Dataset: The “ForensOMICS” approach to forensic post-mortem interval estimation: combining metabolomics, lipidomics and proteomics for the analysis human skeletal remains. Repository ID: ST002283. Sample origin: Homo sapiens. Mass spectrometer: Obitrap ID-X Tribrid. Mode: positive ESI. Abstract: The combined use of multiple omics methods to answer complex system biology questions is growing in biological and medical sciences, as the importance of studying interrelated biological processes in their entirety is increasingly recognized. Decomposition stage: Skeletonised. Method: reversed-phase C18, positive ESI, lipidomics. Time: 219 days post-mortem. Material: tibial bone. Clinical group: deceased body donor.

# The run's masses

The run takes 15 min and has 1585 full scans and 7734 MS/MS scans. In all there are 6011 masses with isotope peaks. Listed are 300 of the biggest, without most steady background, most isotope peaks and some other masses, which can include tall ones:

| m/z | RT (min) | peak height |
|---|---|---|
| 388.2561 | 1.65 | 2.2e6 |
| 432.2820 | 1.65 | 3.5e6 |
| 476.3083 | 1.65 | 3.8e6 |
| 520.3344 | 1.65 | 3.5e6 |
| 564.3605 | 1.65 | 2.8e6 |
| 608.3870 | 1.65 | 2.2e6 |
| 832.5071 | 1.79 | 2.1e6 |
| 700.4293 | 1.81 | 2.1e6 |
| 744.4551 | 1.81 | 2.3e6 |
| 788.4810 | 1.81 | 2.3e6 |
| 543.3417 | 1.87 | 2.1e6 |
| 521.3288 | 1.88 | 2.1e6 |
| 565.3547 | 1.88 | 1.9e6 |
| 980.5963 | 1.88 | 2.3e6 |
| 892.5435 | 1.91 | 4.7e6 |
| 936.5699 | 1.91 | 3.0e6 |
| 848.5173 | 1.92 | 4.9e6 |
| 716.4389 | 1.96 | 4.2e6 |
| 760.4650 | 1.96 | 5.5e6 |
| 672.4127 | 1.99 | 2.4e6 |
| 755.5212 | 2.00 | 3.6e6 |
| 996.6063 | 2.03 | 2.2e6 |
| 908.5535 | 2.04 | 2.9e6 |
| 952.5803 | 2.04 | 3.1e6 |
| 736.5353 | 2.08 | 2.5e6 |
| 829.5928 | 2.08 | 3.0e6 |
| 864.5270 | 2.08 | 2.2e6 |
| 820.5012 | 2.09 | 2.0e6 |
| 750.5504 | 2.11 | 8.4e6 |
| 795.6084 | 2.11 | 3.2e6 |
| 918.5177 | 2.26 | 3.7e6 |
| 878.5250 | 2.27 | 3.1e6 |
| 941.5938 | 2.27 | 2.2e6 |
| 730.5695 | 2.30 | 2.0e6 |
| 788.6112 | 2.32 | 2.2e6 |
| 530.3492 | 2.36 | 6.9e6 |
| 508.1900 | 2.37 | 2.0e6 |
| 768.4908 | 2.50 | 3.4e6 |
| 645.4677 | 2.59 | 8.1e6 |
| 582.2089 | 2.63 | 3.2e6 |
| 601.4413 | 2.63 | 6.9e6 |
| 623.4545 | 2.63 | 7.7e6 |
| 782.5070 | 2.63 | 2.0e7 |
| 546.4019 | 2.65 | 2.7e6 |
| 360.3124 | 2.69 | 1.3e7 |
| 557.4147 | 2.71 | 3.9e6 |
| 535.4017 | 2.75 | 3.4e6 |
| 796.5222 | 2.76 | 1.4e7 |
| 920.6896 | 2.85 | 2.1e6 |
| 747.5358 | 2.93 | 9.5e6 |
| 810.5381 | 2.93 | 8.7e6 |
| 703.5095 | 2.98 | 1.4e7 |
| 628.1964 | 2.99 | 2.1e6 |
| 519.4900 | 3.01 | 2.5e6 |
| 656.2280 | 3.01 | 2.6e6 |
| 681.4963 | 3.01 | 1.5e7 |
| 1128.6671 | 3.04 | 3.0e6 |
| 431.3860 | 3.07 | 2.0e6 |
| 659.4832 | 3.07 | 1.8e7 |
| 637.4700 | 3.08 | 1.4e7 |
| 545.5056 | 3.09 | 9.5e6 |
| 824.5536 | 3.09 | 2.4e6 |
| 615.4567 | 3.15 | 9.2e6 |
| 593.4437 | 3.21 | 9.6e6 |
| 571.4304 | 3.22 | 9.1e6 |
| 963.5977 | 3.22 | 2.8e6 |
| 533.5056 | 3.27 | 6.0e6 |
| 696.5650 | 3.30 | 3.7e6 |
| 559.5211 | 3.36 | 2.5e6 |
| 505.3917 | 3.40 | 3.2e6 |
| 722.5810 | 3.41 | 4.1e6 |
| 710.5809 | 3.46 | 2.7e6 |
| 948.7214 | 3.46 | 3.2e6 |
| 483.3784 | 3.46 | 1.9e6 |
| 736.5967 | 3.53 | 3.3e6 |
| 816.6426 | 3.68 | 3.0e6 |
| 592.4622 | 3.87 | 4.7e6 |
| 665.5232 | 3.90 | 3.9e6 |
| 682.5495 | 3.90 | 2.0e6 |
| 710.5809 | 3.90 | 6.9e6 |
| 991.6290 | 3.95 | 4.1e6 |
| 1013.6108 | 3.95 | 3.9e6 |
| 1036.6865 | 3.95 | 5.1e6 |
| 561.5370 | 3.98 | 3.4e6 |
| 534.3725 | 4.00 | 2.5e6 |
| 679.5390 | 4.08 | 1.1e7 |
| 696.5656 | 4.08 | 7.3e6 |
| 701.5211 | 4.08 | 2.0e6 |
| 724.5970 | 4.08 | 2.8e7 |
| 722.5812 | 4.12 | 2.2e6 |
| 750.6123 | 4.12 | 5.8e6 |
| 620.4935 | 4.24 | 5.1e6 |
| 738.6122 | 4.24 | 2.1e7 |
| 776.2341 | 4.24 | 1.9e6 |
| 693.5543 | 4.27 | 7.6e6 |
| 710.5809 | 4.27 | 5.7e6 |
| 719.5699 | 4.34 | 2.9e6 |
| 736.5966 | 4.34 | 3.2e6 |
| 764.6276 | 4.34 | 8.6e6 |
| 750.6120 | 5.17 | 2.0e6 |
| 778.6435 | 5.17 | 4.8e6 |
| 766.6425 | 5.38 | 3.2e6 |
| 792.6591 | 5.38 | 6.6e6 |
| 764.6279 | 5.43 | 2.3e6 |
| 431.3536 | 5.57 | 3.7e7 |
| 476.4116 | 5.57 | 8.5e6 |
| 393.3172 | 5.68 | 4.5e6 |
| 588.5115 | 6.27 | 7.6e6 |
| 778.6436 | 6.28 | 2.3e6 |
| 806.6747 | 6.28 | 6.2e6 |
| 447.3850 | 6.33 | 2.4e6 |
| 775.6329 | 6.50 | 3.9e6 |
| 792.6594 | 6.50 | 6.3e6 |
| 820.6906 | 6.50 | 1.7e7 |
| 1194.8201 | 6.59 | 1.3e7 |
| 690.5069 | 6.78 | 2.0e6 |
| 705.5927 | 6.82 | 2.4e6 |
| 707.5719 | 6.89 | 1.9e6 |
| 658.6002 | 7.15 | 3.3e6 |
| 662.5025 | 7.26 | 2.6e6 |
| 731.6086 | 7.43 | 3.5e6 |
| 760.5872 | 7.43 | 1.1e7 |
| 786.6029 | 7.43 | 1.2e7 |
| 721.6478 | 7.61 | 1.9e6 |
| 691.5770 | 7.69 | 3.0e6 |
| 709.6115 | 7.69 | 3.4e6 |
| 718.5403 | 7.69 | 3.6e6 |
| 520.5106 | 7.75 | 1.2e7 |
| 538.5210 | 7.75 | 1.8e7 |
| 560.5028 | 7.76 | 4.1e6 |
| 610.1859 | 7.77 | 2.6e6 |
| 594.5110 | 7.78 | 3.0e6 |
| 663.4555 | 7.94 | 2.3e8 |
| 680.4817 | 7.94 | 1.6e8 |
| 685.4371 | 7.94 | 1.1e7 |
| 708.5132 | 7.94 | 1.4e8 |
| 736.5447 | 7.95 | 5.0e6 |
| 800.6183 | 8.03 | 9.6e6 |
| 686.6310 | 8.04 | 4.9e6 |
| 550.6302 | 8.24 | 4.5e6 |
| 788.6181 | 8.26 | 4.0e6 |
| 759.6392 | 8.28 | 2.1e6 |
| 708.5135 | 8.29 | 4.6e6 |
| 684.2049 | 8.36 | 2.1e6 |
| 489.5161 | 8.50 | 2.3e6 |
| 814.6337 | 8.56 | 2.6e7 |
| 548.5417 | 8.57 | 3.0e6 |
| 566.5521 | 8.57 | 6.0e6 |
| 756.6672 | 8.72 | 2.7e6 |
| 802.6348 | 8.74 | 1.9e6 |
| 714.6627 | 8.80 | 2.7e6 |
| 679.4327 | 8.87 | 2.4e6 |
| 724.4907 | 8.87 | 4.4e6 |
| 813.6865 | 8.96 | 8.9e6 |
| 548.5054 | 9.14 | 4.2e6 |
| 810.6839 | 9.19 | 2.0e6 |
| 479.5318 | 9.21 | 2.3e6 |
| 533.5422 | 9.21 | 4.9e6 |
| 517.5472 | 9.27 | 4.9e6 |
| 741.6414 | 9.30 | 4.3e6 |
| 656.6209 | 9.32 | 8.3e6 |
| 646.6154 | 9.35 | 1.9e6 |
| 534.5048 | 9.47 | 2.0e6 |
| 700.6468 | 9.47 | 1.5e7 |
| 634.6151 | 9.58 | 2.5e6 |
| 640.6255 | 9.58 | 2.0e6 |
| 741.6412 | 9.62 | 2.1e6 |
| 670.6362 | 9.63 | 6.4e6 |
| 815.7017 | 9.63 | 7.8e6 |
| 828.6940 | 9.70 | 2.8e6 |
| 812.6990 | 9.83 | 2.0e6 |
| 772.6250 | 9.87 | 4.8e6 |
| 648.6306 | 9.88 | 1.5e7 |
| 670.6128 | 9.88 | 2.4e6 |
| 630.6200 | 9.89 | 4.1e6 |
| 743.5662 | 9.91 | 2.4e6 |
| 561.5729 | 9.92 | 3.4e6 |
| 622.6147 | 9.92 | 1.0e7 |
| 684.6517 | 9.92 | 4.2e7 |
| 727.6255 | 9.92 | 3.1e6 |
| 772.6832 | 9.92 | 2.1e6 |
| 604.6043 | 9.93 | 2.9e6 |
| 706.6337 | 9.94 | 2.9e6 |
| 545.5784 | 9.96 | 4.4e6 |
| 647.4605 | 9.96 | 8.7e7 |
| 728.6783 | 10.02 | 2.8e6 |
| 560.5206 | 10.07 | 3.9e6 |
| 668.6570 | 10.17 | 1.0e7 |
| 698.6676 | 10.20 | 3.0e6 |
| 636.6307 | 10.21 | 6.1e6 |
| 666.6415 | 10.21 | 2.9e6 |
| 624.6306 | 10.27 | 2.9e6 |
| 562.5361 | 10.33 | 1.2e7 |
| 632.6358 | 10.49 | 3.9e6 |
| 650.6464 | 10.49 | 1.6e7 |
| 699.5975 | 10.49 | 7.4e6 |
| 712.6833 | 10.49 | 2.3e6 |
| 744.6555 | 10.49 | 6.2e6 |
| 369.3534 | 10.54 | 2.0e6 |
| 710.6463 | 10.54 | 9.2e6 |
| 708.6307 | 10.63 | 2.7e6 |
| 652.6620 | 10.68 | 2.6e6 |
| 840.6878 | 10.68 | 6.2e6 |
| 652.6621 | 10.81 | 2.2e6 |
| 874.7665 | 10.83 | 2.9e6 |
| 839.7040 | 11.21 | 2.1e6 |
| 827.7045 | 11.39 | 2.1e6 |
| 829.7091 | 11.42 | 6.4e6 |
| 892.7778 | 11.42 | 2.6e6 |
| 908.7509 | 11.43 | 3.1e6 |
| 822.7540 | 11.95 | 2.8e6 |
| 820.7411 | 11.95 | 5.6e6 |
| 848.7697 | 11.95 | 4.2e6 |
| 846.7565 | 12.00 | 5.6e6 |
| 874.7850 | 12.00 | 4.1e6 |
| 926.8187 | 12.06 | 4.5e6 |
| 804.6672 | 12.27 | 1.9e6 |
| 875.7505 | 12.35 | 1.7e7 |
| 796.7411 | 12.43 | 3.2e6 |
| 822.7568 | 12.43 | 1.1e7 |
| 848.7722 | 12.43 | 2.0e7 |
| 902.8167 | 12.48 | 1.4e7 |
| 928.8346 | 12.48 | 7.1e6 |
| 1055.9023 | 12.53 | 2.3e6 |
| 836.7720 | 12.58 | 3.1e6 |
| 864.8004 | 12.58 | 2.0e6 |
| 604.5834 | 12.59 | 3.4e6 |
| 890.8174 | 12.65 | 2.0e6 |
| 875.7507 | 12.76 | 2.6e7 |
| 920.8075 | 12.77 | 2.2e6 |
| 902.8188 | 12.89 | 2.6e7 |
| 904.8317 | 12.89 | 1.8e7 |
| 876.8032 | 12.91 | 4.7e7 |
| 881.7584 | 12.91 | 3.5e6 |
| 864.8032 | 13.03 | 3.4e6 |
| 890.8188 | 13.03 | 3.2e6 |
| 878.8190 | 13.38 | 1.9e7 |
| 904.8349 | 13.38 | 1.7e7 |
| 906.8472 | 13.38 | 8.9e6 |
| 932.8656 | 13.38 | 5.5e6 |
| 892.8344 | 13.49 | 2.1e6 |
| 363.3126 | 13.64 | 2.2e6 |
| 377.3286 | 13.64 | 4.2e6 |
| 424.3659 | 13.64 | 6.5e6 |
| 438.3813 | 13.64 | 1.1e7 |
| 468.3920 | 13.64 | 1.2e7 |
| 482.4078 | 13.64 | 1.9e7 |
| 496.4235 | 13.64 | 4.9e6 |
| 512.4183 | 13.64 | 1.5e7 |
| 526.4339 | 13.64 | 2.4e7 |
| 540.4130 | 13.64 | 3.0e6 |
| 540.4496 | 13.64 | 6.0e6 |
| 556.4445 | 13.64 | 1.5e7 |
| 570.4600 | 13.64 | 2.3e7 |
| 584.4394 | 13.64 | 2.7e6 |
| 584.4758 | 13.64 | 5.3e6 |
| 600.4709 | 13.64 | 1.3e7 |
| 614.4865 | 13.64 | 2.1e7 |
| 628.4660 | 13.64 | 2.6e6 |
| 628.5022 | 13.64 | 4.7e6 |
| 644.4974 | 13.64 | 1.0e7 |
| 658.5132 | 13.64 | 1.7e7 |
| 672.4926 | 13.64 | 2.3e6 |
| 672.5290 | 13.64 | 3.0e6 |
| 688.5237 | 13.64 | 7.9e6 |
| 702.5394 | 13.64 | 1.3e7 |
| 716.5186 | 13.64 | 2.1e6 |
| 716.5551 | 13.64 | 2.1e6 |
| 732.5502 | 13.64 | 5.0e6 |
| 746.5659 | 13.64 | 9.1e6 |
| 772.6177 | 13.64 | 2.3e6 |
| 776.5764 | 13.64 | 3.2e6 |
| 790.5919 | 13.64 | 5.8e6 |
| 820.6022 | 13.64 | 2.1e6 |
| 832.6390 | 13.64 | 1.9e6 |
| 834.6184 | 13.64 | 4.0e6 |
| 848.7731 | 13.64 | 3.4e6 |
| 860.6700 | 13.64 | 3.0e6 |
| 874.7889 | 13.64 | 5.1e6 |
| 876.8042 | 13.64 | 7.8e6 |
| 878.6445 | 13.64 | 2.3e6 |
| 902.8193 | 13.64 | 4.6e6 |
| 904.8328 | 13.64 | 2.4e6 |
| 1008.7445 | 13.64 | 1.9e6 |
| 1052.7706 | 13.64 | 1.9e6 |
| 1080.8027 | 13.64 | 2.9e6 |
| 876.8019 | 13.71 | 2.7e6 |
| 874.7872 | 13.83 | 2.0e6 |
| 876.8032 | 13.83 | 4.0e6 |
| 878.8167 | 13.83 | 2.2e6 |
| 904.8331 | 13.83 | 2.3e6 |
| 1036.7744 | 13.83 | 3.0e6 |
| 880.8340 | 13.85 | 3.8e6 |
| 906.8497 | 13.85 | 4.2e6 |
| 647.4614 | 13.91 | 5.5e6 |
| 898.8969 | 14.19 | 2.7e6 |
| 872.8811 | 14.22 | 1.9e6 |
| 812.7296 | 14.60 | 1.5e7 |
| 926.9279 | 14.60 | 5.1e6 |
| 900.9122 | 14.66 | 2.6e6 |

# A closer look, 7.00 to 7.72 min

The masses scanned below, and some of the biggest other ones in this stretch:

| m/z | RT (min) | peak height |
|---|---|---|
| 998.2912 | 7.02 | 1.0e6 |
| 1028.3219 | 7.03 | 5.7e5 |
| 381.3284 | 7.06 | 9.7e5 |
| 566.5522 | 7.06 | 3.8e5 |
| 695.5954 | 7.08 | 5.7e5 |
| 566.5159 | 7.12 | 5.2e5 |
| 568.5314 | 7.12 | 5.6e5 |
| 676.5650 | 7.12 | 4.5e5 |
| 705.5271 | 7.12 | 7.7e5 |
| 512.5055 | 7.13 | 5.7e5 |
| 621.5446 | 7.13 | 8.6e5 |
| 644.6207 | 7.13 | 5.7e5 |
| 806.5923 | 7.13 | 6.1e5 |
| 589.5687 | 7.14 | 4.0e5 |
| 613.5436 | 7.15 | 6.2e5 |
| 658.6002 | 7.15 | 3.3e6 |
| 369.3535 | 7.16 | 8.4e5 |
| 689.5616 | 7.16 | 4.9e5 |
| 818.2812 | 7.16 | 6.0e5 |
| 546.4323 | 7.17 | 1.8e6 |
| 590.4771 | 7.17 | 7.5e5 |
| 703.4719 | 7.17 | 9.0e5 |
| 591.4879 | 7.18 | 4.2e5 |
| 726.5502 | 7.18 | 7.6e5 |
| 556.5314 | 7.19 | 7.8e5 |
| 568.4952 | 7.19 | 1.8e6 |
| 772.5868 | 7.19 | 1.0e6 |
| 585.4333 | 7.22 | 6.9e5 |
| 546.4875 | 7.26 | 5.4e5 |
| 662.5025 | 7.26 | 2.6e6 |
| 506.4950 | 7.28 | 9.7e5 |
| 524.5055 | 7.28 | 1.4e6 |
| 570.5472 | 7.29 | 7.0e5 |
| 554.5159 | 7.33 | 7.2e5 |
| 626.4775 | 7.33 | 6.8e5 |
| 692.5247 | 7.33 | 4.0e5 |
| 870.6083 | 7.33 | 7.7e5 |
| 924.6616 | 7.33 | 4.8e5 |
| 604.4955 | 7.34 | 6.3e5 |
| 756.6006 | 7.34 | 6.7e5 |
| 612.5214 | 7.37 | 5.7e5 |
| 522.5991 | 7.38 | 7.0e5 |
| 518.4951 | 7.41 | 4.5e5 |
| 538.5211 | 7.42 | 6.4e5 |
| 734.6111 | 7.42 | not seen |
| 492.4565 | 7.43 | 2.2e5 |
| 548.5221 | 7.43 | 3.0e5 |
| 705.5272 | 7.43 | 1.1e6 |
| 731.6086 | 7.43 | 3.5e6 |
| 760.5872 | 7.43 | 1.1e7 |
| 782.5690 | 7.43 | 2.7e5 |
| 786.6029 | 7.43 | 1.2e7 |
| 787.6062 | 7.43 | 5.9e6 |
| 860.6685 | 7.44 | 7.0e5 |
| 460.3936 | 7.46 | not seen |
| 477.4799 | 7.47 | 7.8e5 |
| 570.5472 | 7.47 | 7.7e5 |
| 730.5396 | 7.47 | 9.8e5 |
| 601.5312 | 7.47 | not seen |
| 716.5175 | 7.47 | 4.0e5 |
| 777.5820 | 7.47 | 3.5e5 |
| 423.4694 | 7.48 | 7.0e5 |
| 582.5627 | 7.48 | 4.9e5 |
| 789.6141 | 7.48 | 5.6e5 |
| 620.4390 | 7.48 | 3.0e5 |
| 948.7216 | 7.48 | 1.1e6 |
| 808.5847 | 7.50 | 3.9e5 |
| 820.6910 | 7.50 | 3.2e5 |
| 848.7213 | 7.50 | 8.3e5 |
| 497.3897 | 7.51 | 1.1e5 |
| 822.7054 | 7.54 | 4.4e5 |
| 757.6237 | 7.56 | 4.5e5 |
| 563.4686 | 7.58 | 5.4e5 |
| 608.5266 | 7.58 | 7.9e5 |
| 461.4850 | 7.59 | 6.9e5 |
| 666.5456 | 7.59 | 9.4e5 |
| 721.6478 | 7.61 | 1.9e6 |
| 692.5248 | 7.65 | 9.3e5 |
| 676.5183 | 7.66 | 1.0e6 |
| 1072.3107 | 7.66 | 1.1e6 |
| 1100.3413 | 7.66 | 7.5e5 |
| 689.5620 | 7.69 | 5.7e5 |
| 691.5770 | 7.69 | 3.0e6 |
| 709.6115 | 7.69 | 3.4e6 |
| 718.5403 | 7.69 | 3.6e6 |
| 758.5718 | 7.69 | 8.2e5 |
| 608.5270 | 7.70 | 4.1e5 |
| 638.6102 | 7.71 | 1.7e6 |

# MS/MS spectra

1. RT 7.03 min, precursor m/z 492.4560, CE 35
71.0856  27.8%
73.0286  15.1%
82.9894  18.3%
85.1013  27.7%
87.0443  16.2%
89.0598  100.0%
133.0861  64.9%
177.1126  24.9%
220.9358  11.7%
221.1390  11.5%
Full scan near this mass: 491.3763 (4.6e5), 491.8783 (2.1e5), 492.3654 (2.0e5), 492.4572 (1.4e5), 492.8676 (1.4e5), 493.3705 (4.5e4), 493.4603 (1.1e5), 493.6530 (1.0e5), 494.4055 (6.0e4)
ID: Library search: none. No confident formula. Small ions: 89.0598 C4H9O2+, 87.0443 C4H7O2+, 85.1013 C6H13+, 73.0286 C3H5O2+, 71.0856 C5H11+. Often a marker: 89.0598 (polyethylene glycol unit); isomers are possible. The spectrum may be mixed.

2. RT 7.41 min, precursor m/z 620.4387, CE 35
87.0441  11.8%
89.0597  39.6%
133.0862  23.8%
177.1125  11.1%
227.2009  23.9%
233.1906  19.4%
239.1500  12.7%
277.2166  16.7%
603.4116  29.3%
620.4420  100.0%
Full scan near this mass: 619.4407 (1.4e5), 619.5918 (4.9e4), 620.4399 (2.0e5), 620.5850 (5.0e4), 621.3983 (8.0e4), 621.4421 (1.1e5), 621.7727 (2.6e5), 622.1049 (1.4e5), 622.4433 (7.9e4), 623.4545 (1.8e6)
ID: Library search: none. No confident formula. Neutral losses: NH3 to 603.4116. Small ions: 89.0597 C4H9O2+, 87.0441 C4H7O2+. Often a marker: 89.0597 (polyethylene glycol unit); isomers are possible.

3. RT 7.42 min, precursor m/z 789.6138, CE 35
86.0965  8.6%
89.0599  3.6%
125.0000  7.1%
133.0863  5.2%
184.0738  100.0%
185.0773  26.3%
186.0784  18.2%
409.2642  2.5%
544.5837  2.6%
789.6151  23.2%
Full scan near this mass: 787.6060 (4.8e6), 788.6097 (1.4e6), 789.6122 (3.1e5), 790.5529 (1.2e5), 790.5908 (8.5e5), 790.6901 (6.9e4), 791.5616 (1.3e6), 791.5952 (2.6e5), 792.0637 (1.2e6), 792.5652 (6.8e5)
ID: Tentative composition C43H86N2O8P+. This ion alone may not settle the call.

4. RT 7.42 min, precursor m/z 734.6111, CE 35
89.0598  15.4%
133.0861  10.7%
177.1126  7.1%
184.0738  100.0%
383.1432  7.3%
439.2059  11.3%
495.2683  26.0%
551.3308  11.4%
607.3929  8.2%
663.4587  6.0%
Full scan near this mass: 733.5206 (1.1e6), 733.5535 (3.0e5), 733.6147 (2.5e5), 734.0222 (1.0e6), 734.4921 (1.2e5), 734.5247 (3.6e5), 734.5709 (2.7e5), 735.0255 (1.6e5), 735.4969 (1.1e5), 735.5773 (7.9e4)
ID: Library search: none. No confident formula. Small ions: 89.0598 C4H9O2+. Often a marker: 89.0598 (polyethylene glycol unit); isomers are possible.

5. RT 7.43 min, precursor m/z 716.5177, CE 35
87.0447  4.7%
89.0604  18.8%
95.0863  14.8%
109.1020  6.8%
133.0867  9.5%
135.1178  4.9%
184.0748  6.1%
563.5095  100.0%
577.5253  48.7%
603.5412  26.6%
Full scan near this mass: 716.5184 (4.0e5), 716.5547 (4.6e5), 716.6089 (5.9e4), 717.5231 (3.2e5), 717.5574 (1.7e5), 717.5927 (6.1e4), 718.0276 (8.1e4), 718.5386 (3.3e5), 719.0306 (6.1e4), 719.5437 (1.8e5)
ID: Tentative composition C35H74NO13+. The call may need more than this one scan. The spectrum may be mixed.

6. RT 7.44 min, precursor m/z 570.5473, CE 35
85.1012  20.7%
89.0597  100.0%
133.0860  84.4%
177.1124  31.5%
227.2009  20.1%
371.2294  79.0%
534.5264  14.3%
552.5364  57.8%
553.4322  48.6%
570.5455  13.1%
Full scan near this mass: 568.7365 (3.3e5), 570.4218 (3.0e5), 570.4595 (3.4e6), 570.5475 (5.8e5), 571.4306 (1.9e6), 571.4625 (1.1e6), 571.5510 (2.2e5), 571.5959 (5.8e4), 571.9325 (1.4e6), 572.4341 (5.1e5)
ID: A weak lead: Cer 35:0;O3, C35H71NO4, [M+H]+. The spectrum may be mixed.

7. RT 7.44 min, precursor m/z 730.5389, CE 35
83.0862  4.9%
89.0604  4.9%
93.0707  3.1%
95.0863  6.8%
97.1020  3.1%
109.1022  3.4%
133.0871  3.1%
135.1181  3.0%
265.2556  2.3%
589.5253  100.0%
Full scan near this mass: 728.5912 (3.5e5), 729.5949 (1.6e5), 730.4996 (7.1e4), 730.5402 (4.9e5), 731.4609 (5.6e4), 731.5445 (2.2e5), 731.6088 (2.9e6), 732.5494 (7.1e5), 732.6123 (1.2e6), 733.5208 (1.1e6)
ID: Peaks explained: 95.0863 C7H11+, 83.0862 C6H11+. Tentative composition C40H77NO8P+.

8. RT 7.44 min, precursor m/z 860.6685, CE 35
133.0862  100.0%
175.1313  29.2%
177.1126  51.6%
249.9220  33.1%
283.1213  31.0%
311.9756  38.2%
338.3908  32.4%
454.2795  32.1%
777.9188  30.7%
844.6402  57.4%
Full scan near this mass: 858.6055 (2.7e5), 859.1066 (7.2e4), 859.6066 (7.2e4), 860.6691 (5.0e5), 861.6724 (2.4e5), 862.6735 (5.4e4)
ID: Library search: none. No confident formula.

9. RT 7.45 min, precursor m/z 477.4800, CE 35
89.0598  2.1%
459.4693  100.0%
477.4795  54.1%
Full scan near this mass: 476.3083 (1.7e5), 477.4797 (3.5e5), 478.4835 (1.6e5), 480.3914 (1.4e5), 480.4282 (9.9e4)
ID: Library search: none. Ranked ion formulas (unconfirmed): C31H61N2O+ 0.85. The first would be C31H60N2O as [M+H]+. Neutral losses: H2O to 459.4693.

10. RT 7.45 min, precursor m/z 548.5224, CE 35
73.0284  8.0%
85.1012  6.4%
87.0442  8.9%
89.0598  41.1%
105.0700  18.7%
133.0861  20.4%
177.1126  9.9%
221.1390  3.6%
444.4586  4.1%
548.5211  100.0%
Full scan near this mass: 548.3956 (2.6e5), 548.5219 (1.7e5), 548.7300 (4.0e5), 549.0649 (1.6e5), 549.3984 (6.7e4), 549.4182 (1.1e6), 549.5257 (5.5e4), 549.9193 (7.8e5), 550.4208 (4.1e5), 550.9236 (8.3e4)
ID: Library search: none. No confident formula. Small ions: 105.0700 C8H9+, 89.0598 C4H9O2+, 87.0442 C4H7O2+, 85.1012 C6H13+, 73.0284 C3H5O2+. Often a marker: 89.0598 (polyethylene glycol unit); isomers are possible. The spectrum may be mixed.

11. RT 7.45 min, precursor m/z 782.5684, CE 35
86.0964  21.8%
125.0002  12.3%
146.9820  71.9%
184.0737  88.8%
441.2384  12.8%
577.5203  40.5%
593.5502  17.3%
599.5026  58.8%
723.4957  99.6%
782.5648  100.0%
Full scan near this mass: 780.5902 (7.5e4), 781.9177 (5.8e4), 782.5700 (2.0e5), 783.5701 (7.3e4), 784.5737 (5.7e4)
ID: [M+Na]+ of PC 34:1, C42H82NO8P.

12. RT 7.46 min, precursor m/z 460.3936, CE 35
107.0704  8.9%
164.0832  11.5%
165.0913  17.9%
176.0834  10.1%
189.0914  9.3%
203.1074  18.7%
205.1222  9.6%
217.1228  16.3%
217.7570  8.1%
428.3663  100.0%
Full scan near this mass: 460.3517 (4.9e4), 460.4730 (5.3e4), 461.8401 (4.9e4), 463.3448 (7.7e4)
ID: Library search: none. No confident formula. Neutral losses: CH4O to 428.3663. Small ions: 165.0913 C10H13O2+, 107.0704 C4H11O3+.

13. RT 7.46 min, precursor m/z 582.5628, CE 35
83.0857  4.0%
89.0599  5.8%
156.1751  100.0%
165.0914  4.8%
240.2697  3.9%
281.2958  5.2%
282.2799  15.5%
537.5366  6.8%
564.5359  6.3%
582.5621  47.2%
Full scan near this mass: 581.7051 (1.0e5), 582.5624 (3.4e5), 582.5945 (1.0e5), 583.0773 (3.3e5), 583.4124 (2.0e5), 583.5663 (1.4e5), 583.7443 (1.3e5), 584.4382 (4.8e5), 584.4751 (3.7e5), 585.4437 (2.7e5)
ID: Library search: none. Ranked ion formulas (unconfirmed): C40H72NO+ 0.61. Small ions: 156.1751 C10H22N+. The spectrum may be mixed.

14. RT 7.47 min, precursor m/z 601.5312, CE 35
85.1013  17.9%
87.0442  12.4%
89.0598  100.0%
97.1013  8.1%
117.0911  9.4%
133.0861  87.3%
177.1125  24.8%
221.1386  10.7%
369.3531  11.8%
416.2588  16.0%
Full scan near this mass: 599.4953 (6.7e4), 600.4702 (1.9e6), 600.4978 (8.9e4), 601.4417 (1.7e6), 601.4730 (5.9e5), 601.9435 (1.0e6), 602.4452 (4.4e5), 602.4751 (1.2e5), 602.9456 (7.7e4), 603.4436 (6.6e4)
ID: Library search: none. No confident formula. Small ions: 117.0911 C6H13O2+, 97.1013 C7H13+, 89.0598 C4H9O2+, 87.0442 C4H7O2+, 85.1013 C6H13+. Often a marker: 89.0598 (polyethylene glycol unit); isomers are possible.

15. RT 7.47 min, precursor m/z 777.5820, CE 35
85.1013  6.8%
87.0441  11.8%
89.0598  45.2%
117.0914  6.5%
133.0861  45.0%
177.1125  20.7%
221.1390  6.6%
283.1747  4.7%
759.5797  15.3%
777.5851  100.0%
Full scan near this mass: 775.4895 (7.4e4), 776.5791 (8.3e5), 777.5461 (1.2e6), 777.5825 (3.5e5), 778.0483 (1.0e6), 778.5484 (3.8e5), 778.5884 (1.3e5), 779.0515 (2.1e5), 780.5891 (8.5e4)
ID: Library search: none. No confident formula. Small ions: 117.0914 C6H13O2+, 89.0598 C4H9O2+, 87.0441 C4H7O2+, 85.1013 C6H13+. Often a marker: 89.0598 (polyethylene glycol unit); isomers are possible. The spectrum may be mixed.

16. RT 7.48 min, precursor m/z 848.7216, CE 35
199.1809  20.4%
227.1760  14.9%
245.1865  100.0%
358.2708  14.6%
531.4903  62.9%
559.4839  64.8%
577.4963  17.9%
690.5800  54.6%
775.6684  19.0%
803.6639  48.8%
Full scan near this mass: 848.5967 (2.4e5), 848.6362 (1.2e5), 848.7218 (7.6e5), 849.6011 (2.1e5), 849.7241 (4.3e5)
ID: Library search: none. No confident formula. Neutral losses: C2H7N to 803.6639.

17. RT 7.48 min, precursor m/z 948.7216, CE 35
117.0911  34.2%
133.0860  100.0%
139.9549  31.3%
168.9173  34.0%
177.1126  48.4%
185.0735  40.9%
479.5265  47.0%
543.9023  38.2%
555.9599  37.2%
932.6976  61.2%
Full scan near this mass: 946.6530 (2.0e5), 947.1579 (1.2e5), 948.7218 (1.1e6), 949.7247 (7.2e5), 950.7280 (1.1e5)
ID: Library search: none. No confident formula. Small ions: 117.0911 C6H13O2+.

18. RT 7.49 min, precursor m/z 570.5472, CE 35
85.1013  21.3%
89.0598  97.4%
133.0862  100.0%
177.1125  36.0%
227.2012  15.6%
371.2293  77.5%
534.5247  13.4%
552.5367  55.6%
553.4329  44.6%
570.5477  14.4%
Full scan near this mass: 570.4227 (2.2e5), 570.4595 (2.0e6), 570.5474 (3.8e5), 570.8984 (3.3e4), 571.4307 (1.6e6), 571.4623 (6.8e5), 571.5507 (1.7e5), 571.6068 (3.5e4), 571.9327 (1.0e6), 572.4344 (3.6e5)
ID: A weak lead: Cer 35:0;O3, C35H71NO4, [M+H]+. The spectrum may be mixed.

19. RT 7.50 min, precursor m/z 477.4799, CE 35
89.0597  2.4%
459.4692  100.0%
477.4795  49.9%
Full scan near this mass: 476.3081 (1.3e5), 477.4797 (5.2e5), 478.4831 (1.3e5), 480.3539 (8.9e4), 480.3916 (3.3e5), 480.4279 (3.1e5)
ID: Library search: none. Ranked ion formulas (unconfirmed): C31H61N2O+ 0.90. The first would be C31H60N2O as [M+H]+. Neutral losses: H2O to 459.4692.

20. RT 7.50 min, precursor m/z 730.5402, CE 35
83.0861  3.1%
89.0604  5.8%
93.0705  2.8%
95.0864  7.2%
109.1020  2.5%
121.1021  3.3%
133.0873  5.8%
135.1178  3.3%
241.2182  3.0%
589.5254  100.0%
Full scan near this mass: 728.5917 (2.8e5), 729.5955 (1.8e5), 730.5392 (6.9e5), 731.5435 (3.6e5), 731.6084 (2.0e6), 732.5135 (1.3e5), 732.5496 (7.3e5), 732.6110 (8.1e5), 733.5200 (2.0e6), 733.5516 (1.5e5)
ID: Tentative composition C40H77NO8P+.

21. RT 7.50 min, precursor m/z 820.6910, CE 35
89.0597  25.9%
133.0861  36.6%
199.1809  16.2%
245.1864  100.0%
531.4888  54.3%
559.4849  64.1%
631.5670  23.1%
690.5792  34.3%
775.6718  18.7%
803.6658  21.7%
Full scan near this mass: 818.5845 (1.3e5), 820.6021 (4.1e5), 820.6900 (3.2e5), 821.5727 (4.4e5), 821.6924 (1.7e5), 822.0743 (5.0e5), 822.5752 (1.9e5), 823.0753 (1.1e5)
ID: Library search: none. No confident formula. Small ions: 89.0597 C4H9O2+. Often a marker: 89.0597 (polyethylene glycol unit); isomers are possible. The spectrum may be mixed.

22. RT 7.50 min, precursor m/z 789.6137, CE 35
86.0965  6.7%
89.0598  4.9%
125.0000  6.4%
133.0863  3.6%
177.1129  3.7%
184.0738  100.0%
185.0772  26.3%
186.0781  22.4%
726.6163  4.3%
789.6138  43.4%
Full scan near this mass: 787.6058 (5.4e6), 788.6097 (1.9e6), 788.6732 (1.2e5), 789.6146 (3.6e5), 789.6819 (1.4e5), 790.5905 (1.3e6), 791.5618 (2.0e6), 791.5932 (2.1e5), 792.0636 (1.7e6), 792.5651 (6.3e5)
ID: Tentative composition C43H86N2O8P+. This ion alone may not settle the call.

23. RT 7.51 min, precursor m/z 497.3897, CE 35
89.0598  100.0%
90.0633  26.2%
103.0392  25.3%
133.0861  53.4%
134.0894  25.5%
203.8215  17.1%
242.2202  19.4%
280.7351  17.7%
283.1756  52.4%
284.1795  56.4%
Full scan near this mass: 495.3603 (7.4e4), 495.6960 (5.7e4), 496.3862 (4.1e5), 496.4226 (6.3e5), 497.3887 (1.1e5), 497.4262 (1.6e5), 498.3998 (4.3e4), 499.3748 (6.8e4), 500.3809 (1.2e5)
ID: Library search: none. No confident formula. Small ions: 103.0392 C4H7O3+, 89.0598 C4H9O2+. Often a marker: 89.0598 (polyethylene glycol unit); isomers are possible. The spectrum may be mixed.

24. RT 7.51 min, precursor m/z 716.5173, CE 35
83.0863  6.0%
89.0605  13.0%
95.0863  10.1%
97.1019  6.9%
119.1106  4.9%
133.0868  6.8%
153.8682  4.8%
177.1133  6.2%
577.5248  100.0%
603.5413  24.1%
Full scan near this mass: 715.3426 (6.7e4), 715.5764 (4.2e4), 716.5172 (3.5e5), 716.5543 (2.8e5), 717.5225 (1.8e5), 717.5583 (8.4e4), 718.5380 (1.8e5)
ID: Tentative composition C35H74NO13+. The call may need more than this one scan.

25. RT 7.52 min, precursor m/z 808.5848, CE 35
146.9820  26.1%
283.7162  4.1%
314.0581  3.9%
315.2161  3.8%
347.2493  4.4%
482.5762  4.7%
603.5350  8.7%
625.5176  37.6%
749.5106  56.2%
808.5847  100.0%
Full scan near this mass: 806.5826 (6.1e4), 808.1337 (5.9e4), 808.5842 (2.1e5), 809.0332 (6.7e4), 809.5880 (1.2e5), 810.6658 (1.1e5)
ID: Tentative composition C44H84NNaO8P+.

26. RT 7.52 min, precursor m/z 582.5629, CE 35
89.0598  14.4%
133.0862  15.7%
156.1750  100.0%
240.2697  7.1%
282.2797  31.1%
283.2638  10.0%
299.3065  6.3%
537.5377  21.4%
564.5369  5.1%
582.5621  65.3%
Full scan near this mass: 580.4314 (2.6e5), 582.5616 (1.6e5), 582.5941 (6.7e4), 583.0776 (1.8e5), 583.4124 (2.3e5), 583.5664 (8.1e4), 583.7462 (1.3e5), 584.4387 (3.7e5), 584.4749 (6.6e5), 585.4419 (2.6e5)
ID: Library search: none. No confident formula. Small ions: 156.1750 C10H22N+, 89.0598 C4H9O2+. The spectrum may be mixed.

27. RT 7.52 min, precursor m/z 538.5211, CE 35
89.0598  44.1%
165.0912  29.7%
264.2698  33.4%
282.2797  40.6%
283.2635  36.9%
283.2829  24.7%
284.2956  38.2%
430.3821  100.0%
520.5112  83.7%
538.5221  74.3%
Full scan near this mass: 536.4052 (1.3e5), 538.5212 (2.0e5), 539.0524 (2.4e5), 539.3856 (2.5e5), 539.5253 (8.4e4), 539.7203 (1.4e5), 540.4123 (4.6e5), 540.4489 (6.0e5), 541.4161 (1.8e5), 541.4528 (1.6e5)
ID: Fragment formulas: 520.5112 C34H66NO2+, 284.2956 C18H38NO+, 283.2635 C18H35O2+, 282.2797 C18H36NO+. Tentative composition C34H68NO3+. The spectrum may be mixed.

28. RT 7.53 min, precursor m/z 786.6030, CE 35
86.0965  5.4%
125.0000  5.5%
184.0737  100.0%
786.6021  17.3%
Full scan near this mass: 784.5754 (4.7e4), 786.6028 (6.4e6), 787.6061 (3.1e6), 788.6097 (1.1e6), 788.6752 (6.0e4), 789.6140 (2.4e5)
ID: The ion is C44H85NO8P+.

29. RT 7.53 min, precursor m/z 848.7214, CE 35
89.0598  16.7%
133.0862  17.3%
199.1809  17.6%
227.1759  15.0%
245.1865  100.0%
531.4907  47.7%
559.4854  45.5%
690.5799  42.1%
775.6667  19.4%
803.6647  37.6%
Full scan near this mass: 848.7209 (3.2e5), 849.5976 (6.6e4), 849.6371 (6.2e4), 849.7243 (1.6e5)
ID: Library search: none. No confident formula. Small ions: 89.0598 C4H9O2+. Often a marker: 89.0598 (polyethylene glycol unit); isomers are possible.

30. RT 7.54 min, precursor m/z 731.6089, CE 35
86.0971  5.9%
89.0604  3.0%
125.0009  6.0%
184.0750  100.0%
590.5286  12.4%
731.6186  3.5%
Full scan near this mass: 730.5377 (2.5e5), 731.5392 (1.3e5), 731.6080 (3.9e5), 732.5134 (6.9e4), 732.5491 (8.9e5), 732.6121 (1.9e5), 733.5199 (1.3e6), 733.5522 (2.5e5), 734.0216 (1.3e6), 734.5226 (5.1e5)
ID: Assigned ions: 590.5286 C34H73NO4P+, 184.0750 C12H10NO+, 125.0009 C2H6O4P+, 86.0971 C5H12N+. The ion is C41H84N2O6P+.

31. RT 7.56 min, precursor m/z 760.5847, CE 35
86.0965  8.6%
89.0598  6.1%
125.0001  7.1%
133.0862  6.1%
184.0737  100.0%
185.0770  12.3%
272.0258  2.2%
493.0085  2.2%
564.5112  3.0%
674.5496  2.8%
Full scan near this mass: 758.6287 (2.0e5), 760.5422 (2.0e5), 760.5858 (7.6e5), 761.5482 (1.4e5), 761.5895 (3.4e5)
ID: Comes out with scan 11, and together they fit one molecule, C42H82NO8P, as [M+Na]+ there and [M+H]+ here. Fragments are those of a phosphatidylcholine. Mass fits PC 34:1, C42H82NO8P, as [M+H]+.

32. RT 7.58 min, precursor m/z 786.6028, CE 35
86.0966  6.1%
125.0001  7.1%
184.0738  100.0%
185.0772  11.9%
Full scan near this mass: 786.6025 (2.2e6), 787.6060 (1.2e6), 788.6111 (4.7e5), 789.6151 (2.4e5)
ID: Lipid: PC 36:2 (C44H84NO8P, [M+H]+). Only the total of carbons and double bonds is known.

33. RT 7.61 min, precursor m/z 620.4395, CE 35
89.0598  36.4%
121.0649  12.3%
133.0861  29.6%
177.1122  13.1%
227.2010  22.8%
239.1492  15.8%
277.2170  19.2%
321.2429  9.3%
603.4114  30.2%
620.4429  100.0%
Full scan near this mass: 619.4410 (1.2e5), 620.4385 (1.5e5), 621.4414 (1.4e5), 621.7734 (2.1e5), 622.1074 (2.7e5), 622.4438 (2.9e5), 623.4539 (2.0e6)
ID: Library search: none. No confident formula. Neutral losses: NH3 to 603.4114. Small ions: 121.0649 C8H9O+, 89.0598 C4H9O2+. Often a marker: 89.0598 (polyethylene glycol unit); isomers are possible.

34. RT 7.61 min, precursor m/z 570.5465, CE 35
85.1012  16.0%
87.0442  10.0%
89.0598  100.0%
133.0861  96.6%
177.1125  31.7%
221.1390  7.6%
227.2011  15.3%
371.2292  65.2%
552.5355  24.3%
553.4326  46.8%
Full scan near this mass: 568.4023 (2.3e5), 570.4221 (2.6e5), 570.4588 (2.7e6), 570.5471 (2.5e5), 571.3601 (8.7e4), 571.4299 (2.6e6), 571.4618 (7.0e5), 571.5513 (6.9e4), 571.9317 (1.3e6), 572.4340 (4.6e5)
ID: A weak lead: Cer 35:0;O3, C35H71NO4, [M+H]+. The spectrum may be mixed.

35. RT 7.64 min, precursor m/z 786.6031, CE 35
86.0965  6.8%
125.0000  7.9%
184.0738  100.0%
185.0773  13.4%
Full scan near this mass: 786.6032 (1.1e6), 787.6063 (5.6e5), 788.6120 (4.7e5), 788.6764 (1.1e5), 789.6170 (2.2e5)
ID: Fragments: 184.0738 C5H15NO4P+, 125.0000 C2H6O4P+, 86.0965 C5H12N+. Fragments are those of a phosphatidylcholine. Mass fits PC 36:2, C44H84NO8P, as [M+H]+.

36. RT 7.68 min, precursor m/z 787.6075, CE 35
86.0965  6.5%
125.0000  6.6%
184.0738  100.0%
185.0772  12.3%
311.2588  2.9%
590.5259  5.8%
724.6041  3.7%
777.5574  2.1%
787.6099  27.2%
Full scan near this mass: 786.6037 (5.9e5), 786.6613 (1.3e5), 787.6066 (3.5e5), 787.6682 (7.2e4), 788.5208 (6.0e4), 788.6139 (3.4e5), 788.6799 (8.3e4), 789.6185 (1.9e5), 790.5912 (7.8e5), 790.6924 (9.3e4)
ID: The ion is C44H85NO8P+. Likely class: Glycerophospholipids. What was isolated is the M+1 isotope of that ion.

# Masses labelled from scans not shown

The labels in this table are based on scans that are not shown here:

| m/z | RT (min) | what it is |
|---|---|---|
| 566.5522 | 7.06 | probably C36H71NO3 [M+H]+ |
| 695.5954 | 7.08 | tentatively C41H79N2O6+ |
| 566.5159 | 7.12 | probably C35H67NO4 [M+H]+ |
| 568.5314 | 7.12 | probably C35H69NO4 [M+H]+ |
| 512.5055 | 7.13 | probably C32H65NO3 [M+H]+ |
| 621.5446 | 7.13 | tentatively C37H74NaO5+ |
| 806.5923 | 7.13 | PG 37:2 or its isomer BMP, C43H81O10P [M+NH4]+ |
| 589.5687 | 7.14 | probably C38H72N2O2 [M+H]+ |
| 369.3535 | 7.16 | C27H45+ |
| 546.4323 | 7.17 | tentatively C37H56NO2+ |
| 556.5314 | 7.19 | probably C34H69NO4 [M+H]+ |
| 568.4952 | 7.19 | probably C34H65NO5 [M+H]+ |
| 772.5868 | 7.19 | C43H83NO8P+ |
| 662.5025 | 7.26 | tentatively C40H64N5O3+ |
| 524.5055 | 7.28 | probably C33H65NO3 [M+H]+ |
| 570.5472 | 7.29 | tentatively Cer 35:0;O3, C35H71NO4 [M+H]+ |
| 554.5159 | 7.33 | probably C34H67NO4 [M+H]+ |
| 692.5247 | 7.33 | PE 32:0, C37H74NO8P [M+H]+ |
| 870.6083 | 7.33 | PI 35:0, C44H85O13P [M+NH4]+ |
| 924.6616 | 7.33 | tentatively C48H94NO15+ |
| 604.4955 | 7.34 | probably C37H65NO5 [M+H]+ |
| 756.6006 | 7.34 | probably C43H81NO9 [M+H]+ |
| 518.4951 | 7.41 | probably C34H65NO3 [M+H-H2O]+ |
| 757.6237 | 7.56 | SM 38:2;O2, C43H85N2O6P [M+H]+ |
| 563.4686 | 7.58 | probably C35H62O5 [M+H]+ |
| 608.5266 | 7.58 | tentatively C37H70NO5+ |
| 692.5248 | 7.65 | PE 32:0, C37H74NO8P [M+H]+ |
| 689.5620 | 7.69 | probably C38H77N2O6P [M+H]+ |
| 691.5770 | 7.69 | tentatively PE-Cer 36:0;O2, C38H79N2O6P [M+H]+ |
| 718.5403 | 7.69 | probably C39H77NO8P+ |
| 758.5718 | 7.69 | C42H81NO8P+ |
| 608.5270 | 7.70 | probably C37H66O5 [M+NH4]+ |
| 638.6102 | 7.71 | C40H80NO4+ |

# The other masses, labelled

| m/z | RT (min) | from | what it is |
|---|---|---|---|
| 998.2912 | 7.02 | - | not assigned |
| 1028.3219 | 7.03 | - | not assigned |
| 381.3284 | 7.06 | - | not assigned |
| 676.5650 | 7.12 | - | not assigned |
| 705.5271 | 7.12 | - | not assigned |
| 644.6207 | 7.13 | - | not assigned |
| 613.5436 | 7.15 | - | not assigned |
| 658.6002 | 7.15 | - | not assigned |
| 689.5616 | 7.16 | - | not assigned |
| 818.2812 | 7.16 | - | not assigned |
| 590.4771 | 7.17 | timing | probably [M+Na]+ of the molecule that gives 568.4952 (C34H65NO5) |
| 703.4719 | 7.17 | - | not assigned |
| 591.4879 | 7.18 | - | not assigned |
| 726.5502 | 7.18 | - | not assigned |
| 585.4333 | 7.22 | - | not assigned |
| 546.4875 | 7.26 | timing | probably [M+Na]+ of the molecule that gives 524.5055 (C33H65NO3) |
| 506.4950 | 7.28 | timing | probably [M+H-H2O]+ of the molecule that gives 524.5055 (C33H65NO3) |
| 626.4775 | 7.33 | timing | probably [M+Na]+ of the molecule that gives 604.4955 (C37H65NO5) |
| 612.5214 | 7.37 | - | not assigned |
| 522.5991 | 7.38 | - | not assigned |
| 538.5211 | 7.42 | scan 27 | tentatively C34H68NO3+ (the spectrum may be mixed) |
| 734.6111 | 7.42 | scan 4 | not assigned |
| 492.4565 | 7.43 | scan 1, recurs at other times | not assigned (perhaps background, or a peak's tail) |
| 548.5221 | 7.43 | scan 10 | not assigned |
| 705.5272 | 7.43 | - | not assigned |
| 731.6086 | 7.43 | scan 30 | C41H84N2O6P+ |
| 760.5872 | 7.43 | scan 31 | PC 34:1, C42H82NO8P [M+H]+ |
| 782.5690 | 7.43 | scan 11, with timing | probably [M+Na]+ of the molecule that gives 760.5872 (PC 34:1) |
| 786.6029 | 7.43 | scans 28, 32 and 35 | PC 36:2, C44H84NO8P [M+H]+ |
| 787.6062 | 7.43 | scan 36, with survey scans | probably an isotope peak of 786.6029 |
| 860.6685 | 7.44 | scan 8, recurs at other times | not assigned (perhaps background, or a peak's tail) |
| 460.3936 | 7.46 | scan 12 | not assigned |
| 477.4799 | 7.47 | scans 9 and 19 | not assigned |
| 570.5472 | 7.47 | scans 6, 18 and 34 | tentatively Cer 35:0;O3, C35H71NO4 [M+H]+ (the spectrum may be mixed) |
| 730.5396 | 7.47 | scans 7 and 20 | tentatively C40H77NO8P+ |
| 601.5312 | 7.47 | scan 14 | not assigned |
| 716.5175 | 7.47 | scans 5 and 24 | tentatively C35H74NO13+ (the spectrum may be mixed) |
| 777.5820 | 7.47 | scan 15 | not assigned |
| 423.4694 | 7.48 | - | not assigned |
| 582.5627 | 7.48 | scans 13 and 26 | not assigned |
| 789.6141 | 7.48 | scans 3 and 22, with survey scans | probably an isotope peak of 786.6029, and not the ion that its scan alone suggests |
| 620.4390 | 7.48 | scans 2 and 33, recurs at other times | not assigned (perhaps background, or a peak's tail) |
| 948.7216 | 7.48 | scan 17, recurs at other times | not assigned (perhaps background, or a peak's tail) |
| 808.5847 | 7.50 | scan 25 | tentatively C44H84NNaO8P+ |
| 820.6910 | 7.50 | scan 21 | not assigned |
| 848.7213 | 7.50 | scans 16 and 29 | not assigned |
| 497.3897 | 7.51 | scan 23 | not assigned |
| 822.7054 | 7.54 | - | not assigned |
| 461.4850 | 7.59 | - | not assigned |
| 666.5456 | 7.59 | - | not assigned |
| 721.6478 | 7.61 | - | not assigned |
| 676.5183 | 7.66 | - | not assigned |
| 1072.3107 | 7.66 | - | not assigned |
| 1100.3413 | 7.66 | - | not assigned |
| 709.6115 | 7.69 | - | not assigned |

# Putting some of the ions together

- At 7.19 min, 2 masses probably come from one molecule, C34H65NO5: 568.4952 [M+H]+ and 590.4771 [M+Na]+.
- At 7.28 min, 3 masses probably come from one molecule, C33H65NO3: 524.5055 [M+H]+, 546.4875 [M+Na]+ and 506.4950 [M+H-H2O]+.
- At 7.34 min, 2 masses probably come from one molecule, C37H65NO5: 604.4955 [M+H]+ and 626.4775 [M+Na]+.
- At 7.43 min, 2 masses probably come from one molecule, PC 34:1 (C42H82NO8P): 760.5872 [M+H]+ and 782.5690 [M+Na]+.